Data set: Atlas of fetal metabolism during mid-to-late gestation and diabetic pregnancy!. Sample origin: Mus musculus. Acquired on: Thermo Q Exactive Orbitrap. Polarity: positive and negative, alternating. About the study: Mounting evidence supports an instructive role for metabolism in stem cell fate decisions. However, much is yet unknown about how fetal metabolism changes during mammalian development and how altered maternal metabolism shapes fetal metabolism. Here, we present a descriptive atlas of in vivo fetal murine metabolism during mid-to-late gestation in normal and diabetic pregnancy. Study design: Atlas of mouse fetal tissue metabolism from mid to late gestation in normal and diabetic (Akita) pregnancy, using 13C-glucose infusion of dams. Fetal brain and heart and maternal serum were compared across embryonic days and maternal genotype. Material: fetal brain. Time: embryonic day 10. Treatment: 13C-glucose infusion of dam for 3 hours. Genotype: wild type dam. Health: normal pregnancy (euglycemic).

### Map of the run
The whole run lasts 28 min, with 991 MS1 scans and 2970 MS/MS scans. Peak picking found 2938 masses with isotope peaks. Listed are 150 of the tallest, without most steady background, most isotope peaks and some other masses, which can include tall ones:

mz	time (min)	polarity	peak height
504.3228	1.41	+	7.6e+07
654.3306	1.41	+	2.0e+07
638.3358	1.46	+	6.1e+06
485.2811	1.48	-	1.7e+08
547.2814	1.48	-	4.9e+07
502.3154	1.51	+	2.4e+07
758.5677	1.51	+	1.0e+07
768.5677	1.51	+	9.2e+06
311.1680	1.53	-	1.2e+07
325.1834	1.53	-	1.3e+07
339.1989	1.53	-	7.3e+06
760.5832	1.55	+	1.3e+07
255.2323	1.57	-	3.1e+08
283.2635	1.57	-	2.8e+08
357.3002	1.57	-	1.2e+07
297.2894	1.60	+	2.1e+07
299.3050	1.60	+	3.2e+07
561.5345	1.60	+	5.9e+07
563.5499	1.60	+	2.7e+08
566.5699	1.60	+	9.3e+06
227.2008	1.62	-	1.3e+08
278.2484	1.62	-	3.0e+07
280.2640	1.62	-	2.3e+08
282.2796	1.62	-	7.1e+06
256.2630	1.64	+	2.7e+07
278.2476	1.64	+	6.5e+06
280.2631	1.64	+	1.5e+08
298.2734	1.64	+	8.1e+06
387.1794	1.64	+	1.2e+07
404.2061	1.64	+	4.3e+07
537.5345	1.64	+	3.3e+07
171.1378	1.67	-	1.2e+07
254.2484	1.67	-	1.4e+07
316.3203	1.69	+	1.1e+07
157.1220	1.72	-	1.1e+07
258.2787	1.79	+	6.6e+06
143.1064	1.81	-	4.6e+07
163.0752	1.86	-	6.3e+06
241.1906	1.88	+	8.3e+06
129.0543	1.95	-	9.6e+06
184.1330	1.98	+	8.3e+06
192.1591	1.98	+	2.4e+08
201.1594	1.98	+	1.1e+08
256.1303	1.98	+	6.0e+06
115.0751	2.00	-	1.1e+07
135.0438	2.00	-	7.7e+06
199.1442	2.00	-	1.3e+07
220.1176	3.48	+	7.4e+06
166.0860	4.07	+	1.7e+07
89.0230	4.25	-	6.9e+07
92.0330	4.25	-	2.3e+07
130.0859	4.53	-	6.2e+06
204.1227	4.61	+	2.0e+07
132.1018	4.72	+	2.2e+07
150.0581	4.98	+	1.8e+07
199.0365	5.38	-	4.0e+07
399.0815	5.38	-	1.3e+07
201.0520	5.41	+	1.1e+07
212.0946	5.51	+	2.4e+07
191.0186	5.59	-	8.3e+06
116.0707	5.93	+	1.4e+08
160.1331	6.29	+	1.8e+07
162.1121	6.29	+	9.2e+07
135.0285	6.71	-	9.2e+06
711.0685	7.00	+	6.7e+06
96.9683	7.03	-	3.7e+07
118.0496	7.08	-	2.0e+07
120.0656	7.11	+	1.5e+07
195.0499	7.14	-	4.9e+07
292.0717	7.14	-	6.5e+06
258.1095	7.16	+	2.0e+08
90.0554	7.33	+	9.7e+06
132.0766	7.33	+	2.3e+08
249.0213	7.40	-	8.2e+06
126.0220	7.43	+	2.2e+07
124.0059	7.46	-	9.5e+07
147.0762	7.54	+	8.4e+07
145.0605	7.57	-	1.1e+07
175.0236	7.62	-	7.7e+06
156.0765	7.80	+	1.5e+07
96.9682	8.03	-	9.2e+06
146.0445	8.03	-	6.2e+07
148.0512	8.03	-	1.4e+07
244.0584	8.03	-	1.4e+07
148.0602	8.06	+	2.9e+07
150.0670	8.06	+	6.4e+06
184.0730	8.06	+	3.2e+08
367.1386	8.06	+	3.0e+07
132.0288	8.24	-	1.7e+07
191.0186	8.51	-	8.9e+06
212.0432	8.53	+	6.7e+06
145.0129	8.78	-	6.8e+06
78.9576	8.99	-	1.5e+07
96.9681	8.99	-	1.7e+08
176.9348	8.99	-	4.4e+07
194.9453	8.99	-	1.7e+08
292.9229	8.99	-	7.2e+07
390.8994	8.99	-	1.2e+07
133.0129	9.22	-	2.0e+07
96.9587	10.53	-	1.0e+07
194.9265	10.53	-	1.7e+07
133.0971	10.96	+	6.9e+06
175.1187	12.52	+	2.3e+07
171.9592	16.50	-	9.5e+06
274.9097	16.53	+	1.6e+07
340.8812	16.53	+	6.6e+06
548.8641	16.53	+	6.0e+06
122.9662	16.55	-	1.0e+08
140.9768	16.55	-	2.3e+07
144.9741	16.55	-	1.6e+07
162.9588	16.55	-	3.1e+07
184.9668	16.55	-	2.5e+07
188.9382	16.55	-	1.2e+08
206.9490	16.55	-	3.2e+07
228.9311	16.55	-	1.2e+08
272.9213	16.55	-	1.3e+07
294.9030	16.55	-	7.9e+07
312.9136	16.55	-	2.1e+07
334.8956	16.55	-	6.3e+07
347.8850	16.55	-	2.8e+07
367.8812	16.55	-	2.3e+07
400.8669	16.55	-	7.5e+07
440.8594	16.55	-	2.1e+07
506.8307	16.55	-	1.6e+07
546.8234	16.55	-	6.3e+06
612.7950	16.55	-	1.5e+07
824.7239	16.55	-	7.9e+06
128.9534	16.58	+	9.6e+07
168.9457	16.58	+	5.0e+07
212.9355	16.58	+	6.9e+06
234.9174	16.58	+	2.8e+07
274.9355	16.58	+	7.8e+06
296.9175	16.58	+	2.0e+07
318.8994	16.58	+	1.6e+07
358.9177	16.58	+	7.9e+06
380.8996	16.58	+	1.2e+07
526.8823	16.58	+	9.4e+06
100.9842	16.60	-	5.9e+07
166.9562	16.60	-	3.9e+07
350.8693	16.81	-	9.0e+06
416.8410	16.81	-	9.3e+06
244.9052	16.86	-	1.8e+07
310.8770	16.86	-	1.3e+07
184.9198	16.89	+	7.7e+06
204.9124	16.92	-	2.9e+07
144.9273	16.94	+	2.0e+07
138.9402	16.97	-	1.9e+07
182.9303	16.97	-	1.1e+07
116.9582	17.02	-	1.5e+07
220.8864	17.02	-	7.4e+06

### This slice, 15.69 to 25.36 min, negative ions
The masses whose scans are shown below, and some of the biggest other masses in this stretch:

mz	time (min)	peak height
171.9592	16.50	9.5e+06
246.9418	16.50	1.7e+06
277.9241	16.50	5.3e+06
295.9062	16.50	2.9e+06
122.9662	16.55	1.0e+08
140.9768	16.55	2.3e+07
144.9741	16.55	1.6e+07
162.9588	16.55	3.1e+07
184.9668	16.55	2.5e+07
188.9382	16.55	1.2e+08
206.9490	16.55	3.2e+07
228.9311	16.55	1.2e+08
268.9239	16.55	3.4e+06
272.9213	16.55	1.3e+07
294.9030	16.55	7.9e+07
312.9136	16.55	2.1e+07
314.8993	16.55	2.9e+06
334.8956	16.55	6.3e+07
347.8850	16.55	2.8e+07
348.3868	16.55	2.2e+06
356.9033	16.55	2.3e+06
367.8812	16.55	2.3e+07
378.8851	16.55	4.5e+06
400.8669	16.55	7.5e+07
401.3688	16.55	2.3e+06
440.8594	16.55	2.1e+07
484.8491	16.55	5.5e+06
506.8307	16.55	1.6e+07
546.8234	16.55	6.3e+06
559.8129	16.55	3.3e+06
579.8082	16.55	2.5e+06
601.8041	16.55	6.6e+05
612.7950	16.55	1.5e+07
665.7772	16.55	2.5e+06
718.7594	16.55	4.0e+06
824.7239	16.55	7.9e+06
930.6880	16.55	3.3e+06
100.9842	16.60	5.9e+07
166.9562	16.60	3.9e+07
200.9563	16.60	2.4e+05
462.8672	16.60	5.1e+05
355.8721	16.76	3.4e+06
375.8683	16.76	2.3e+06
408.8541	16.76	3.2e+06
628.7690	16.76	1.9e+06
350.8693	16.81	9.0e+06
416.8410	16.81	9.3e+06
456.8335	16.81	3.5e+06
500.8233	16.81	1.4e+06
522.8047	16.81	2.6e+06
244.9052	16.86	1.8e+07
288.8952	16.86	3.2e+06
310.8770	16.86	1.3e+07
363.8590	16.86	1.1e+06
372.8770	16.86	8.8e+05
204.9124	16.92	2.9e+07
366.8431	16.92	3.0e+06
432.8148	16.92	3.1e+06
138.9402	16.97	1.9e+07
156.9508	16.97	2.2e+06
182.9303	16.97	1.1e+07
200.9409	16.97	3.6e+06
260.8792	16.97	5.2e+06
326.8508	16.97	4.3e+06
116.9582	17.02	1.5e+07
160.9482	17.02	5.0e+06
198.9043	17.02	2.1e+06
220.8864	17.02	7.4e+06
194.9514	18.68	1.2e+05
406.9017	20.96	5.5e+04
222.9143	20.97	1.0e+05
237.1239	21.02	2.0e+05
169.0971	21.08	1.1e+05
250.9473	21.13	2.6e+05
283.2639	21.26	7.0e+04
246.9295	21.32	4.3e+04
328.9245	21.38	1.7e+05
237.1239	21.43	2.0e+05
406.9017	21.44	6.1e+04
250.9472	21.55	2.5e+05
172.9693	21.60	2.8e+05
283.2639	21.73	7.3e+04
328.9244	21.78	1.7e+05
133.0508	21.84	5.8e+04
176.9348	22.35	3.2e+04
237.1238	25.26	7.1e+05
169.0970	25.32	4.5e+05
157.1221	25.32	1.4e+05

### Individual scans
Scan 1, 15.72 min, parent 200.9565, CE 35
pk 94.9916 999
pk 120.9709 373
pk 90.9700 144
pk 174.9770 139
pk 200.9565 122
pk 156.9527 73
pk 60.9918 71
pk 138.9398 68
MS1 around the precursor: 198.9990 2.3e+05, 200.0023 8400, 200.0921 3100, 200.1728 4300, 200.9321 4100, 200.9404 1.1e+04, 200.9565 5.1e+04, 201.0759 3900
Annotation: Likely inorganic or metal-containing ion. Confidence 0.80.

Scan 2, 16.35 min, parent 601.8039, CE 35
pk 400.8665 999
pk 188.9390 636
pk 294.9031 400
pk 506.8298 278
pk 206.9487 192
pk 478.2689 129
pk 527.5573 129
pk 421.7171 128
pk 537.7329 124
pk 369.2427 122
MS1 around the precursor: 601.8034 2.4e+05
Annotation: Likely inorganic or metal-containing ion. Confidence 0.65.

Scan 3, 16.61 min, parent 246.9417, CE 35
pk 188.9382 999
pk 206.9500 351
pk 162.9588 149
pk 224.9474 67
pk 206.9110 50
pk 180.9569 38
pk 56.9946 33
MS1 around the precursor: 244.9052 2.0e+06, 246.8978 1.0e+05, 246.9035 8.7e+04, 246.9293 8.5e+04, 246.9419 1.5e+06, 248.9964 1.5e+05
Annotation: Likely inorganic or metal-containing ion. Confidence 0.80.

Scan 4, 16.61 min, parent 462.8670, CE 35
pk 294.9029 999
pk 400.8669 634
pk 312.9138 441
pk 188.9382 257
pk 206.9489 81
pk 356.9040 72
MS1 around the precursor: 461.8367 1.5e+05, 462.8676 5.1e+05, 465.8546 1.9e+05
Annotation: Likely inorganic or metal-containing ion. Confidence 0.65.

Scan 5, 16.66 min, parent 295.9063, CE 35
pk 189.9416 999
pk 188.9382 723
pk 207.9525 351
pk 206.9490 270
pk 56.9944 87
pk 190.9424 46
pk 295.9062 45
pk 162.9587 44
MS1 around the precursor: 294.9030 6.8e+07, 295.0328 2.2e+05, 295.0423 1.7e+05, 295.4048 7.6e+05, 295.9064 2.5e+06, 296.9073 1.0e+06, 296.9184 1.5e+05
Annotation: Likely inorganic or metal-containing ion. Confidence 0.80.

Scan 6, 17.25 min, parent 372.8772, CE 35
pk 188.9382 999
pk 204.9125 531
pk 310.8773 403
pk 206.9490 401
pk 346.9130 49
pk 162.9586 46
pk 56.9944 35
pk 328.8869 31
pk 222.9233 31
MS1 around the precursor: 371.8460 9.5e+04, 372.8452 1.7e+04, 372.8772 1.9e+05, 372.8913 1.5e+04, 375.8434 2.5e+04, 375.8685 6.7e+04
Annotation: Likely inorganic or metal-containing ion. Confidence 0.80.

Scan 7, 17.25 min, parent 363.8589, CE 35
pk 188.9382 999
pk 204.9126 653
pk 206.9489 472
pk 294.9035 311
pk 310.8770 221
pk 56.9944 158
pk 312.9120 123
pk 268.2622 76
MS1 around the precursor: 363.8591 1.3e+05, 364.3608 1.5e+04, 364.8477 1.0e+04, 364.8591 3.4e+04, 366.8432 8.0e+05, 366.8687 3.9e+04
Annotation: Likely inorganic or metal-containing ion. Confidence 0.80.

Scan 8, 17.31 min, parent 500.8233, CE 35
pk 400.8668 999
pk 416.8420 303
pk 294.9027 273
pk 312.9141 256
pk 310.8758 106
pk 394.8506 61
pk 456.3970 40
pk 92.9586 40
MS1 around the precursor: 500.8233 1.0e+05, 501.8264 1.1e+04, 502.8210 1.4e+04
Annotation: Likely inorganic or metal-containing ion. Confidence 0.80.

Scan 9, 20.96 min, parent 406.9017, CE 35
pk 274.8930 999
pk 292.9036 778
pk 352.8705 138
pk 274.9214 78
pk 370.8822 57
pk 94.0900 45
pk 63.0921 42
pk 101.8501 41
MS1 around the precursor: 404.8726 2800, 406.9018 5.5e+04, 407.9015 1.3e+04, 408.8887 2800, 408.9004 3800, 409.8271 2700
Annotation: Likely inorganic or metal-containing ion. Confidence 0.80.

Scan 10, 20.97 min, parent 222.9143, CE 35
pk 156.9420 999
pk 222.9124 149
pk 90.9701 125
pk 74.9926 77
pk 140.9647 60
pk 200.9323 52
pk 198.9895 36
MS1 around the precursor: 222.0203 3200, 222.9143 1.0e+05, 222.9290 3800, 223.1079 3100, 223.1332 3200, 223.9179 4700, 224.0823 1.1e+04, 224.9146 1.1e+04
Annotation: Likely inorganic or metal-containing ion. Confidence 0.80.

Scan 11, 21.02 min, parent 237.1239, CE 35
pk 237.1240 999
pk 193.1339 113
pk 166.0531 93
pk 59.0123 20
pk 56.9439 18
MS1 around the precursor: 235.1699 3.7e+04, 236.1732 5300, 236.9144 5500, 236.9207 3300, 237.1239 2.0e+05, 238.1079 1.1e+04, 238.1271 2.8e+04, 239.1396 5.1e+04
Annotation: Ion formula probably C12H17N2O3-. This scan alone may not settle the call.

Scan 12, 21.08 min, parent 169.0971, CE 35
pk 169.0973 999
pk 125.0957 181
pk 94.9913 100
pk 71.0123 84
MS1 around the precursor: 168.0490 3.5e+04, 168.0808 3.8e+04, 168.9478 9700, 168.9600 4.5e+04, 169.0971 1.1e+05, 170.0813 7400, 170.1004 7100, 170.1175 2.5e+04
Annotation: Ion formula probably C8H13N2O2-. This scan alone may not settle the call.

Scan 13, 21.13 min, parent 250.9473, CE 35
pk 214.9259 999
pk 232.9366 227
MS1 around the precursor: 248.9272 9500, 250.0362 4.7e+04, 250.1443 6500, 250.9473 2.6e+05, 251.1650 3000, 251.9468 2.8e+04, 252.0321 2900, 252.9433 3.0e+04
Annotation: Likely inorganic or metal-containing ion. Confidence 0.80.

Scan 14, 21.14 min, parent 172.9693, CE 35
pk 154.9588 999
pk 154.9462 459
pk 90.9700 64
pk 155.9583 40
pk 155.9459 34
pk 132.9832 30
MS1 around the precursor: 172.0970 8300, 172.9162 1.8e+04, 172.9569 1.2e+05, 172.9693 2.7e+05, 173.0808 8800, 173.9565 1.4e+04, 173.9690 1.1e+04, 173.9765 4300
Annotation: Likely inorganic or metal-containing ion. Confidence 0.80.

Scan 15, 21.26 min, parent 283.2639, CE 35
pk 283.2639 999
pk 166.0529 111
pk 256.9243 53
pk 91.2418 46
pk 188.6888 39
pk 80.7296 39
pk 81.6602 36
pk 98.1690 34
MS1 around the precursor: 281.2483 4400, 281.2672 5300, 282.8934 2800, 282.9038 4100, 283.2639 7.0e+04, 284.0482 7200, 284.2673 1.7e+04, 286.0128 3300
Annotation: Ion formula C18H35O2-; adduct and structure open. This scan alone may not settle the call.

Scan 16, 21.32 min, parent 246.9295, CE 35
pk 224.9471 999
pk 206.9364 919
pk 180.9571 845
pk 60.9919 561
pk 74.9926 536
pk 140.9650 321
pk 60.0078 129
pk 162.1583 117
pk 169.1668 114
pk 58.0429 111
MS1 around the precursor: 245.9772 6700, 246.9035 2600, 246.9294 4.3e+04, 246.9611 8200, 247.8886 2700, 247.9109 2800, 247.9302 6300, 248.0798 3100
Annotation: Likely inorganic or metal-containing ion. Confidence 0.80.

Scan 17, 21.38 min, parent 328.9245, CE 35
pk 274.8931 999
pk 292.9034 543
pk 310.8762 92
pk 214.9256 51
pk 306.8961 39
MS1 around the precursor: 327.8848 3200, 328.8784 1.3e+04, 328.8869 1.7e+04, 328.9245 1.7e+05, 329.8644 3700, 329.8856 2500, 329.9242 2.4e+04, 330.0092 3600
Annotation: Likely inorganic or metal-containing ion. Confidence 0.80.

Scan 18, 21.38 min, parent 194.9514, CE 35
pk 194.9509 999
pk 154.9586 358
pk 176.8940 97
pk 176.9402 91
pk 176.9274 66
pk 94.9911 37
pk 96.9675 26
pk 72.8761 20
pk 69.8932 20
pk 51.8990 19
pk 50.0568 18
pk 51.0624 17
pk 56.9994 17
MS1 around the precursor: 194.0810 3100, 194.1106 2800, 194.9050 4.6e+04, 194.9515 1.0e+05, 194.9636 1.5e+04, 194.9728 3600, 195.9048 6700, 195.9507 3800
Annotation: Likely inorganic or metal-containing ion. Confidence 0.80.

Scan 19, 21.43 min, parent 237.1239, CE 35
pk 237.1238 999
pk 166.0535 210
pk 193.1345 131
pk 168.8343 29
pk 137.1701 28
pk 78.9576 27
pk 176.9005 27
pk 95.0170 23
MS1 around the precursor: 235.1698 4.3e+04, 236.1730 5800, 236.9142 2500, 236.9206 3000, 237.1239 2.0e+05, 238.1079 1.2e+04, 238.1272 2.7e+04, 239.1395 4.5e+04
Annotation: Ion formula probably C12H17N2O3-.

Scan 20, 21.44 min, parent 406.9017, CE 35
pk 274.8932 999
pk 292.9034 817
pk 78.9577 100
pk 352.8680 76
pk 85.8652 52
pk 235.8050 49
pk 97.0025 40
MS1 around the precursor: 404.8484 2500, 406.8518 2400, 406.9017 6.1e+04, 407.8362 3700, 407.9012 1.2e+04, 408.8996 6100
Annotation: Likely inorganic or metal-containing ion. Confidence 0.80.

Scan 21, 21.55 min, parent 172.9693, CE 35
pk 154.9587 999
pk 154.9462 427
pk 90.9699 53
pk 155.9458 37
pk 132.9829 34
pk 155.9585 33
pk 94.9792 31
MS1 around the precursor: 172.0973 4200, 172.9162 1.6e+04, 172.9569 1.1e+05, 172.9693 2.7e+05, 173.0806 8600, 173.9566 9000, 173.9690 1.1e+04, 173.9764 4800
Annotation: Likely inorganic or metal-containing ion. Confidence 0.80.

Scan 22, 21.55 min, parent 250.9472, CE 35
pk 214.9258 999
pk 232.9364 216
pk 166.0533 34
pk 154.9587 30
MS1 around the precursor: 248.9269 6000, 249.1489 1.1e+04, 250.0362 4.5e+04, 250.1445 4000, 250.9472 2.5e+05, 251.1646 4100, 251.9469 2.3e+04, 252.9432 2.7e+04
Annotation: Likely inorganic or metal-containing ion. Confidence 0.80.

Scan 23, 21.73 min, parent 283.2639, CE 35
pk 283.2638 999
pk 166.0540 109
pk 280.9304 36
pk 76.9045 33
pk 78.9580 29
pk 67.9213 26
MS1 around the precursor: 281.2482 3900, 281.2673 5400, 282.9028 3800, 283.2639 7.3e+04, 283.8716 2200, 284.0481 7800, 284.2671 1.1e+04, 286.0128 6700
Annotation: Ion formula C18H35O2-; adduct and structure open.

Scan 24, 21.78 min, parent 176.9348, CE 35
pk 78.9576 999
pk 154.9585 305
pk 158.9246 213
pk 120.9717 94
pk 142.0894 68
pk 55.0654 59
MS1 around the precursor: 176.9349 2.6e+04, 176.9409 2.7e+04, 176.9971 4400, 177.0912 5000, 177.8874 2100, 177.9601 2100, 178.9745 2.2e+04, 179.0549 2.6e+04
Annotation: Likely inorganic or metal-containing ion. Confidence 0.80. The spectrum may be mixed.

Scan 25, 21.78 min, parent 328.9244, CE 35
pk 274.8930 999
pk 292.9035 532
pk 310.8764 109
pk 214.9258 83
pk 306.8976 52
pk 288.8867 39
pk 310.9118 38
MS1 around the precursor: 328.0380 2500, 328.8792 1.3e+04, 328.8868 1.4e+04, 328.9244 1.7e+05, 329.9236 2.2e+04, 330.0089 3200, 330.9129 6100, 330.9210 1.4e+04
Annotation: Likely inorganic or metal-containing ion. Confidence 0.80.

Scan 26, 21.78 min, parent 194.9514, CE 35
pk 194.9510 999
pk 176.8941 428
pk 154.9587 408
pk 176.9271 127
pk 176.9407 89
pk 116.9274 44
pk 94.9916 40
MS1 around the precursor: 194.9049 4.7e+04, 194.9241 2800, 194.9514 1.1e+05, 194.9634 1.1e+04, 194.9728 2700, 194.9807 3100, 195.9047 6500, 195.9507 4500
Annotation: Likely inorganic or metal-containing ion. Confidence 0.80.

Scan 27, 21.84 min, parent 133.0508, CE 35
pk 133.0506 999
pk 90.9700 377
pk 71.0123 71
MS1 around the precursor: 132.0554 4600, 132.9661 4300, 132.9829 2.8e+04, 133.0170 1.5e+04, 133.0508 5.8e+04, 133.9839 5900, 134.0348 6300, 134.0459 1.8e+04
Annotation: Ion formula probably C5H9O4-. This scan alone may not settle the call.

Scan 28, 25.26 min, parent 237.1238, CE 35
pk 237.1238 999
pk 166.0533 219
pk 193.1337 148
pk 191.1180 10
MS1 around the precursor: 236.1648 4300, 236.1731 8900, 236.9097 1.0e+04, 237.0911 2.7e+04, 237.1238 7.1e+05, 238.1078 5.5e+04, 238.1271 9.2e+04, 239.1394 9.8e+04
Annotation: Ion formula probably C12H17N2O3-. This scan alone may not settle the call.

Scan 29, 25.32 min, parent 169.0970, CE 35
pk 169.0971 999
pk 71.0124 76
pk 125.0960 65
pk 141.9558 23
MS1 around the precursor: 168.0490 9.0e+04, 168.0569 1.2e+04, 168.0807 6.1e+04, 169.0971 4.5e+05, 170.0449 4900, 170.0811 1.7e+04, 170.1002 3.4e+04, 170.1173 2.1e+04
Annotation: Ion formula C8H13N2O2-; adduct and structure open. This scan alone may not settle the call.

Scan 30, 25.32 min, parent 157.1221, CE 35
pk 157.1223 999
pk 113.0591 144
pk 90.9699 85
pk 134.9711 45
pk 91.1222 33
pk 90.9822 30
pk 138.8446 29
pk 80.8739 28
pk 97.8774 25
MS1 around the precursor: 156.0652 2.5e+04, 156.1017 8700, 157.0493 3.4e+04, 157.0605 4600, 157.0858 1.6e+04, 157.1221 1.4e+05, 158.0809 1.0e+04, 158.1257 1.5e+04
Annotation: Ion formula probably C9H17O2-. This scan alone may not settle the call.

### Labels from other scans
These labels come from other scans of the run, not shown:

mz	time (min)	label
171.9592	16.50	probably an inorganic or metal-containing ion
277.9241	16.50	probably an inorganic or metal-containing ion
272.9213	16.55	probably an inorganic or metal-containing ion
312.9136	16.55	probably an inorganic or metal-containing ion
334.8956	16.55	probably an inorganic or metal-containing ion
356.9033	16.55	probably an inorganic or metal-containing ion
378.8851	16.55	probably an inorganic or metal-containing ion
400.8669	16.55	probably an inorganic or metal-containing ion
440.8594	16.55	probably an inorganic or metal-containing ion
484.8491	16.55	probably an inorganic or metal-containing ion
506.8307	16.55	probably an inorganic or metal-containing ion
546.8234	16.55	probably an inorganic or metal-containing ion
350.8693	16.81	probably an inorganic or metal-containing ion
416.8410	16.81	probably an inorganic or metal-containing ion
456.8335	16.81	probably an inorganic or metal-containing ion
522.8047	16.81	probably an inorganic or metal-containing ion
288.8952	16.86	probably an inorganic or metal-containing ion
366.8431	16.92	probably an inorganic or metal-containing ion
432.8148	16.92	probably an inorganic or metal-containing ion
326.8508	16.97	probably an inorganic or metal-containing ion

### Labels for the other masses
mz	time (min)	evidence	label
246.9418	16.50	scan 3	probably an inorganic or metal-containing ion
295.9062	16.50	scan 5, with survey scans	probably an isotope peak of 294.9030
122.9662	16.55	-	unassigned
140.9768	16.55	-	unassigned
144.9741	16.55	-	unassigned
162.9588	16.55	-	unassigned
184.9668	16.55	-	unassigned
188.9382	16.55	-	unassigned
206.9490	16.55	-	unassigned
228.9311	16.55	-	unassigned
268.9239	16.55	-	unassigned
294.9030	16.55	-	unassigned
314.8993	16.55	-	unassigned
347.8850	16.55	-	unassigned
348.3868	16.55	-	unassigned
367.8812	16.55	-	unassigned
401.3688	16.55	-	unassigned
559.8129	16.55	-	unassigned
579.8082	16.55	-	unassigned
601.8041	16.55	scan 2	probably an inorganic or metal-containing ion
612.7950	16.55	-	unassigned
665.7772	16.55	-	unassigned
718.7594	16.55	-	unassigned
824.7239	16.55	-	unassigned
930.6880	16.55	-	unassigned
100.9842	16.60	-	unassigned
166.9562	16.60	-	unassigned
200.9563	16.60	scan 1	probably an inorganic or metal-containing ion
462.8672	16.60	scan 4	probably an inorganic or metal-containing ion
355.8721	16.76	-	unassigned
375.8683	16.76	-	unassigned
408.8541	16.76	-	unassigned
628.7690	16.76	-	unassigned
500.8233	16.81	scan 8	probably an inorganic or metal-containing ion
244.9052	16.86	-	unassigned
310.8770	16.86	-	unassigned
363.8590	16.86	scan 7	probably an inorganic or metal-containing ion
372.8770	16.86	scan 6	probably an inorganic or metal-containing ion
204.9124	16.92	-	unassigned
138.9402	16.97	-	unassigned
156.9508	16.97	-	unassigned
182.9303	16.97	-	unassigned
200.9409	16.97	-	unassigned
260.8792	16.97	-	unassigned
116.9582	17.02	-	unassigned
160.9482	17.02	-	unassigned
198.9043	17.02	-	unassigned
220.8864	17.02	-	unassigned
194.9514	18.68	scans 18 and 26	probably an inorganic or metal-containing ion
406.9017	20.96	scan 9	probably an inorganic or metal-containing ion
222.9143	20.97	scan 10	probably an inorganic or metal-containing ion
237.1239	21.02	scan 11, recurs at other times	tentatively C12H17N2O3- (perhaps background, or a peak's tail)
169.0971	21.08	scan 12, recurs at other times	tentatively C8H13N2O2- (perhaps background, or a peak's tail)
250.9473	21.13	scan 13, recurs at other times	probably an inorganic or metal-containing ion (perhaps background, or a peak's tail)
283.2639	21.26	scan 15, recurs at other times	probably C18H35O2- (perhaps background, or a peak's tail)
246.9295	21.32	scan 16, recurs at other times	probably an inorganic or metal-containing ion (perhaps background, or a peak's tail)
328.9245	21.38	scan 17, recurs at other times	probably an inorganic or metal-containing ion (perhaps background, or a peak's tail)
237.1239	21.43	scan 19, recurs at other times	tentatively C12H17N2O3- (perhaps background, or a peak's tail)
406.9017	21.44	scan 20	probably an inorganic or metal-containing ion
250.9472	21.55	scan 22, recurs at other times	probably an inorganic or metal-containing ion (perhaps background, or a peak's tail)
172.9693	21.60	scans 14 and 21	probably an inorganic or metal-containing ion
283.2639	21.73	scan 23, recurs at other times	probably C18H35O2- (perhaps background, or a peak's tail)
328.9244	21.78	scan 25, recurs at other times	probably an inorganic or metal-containing ion (perhaps background, or a peak's tail)
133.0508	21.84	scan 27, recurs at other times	tentatively C5H9O4- (perhaps background, or a peak's tail)
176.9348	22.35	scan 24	probably an inorganic or metal-containing ion
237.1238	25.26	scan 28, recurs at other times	tentatively C12H17N2O3- (perhaps background, or a peak's tail)
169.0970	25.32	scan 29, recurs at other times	probably C8H13N2O2- (perhaps background, or a peak's tail)
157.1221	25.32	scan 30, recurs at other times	tentatively C9H17O2- (perhaps background, or a peak's tail)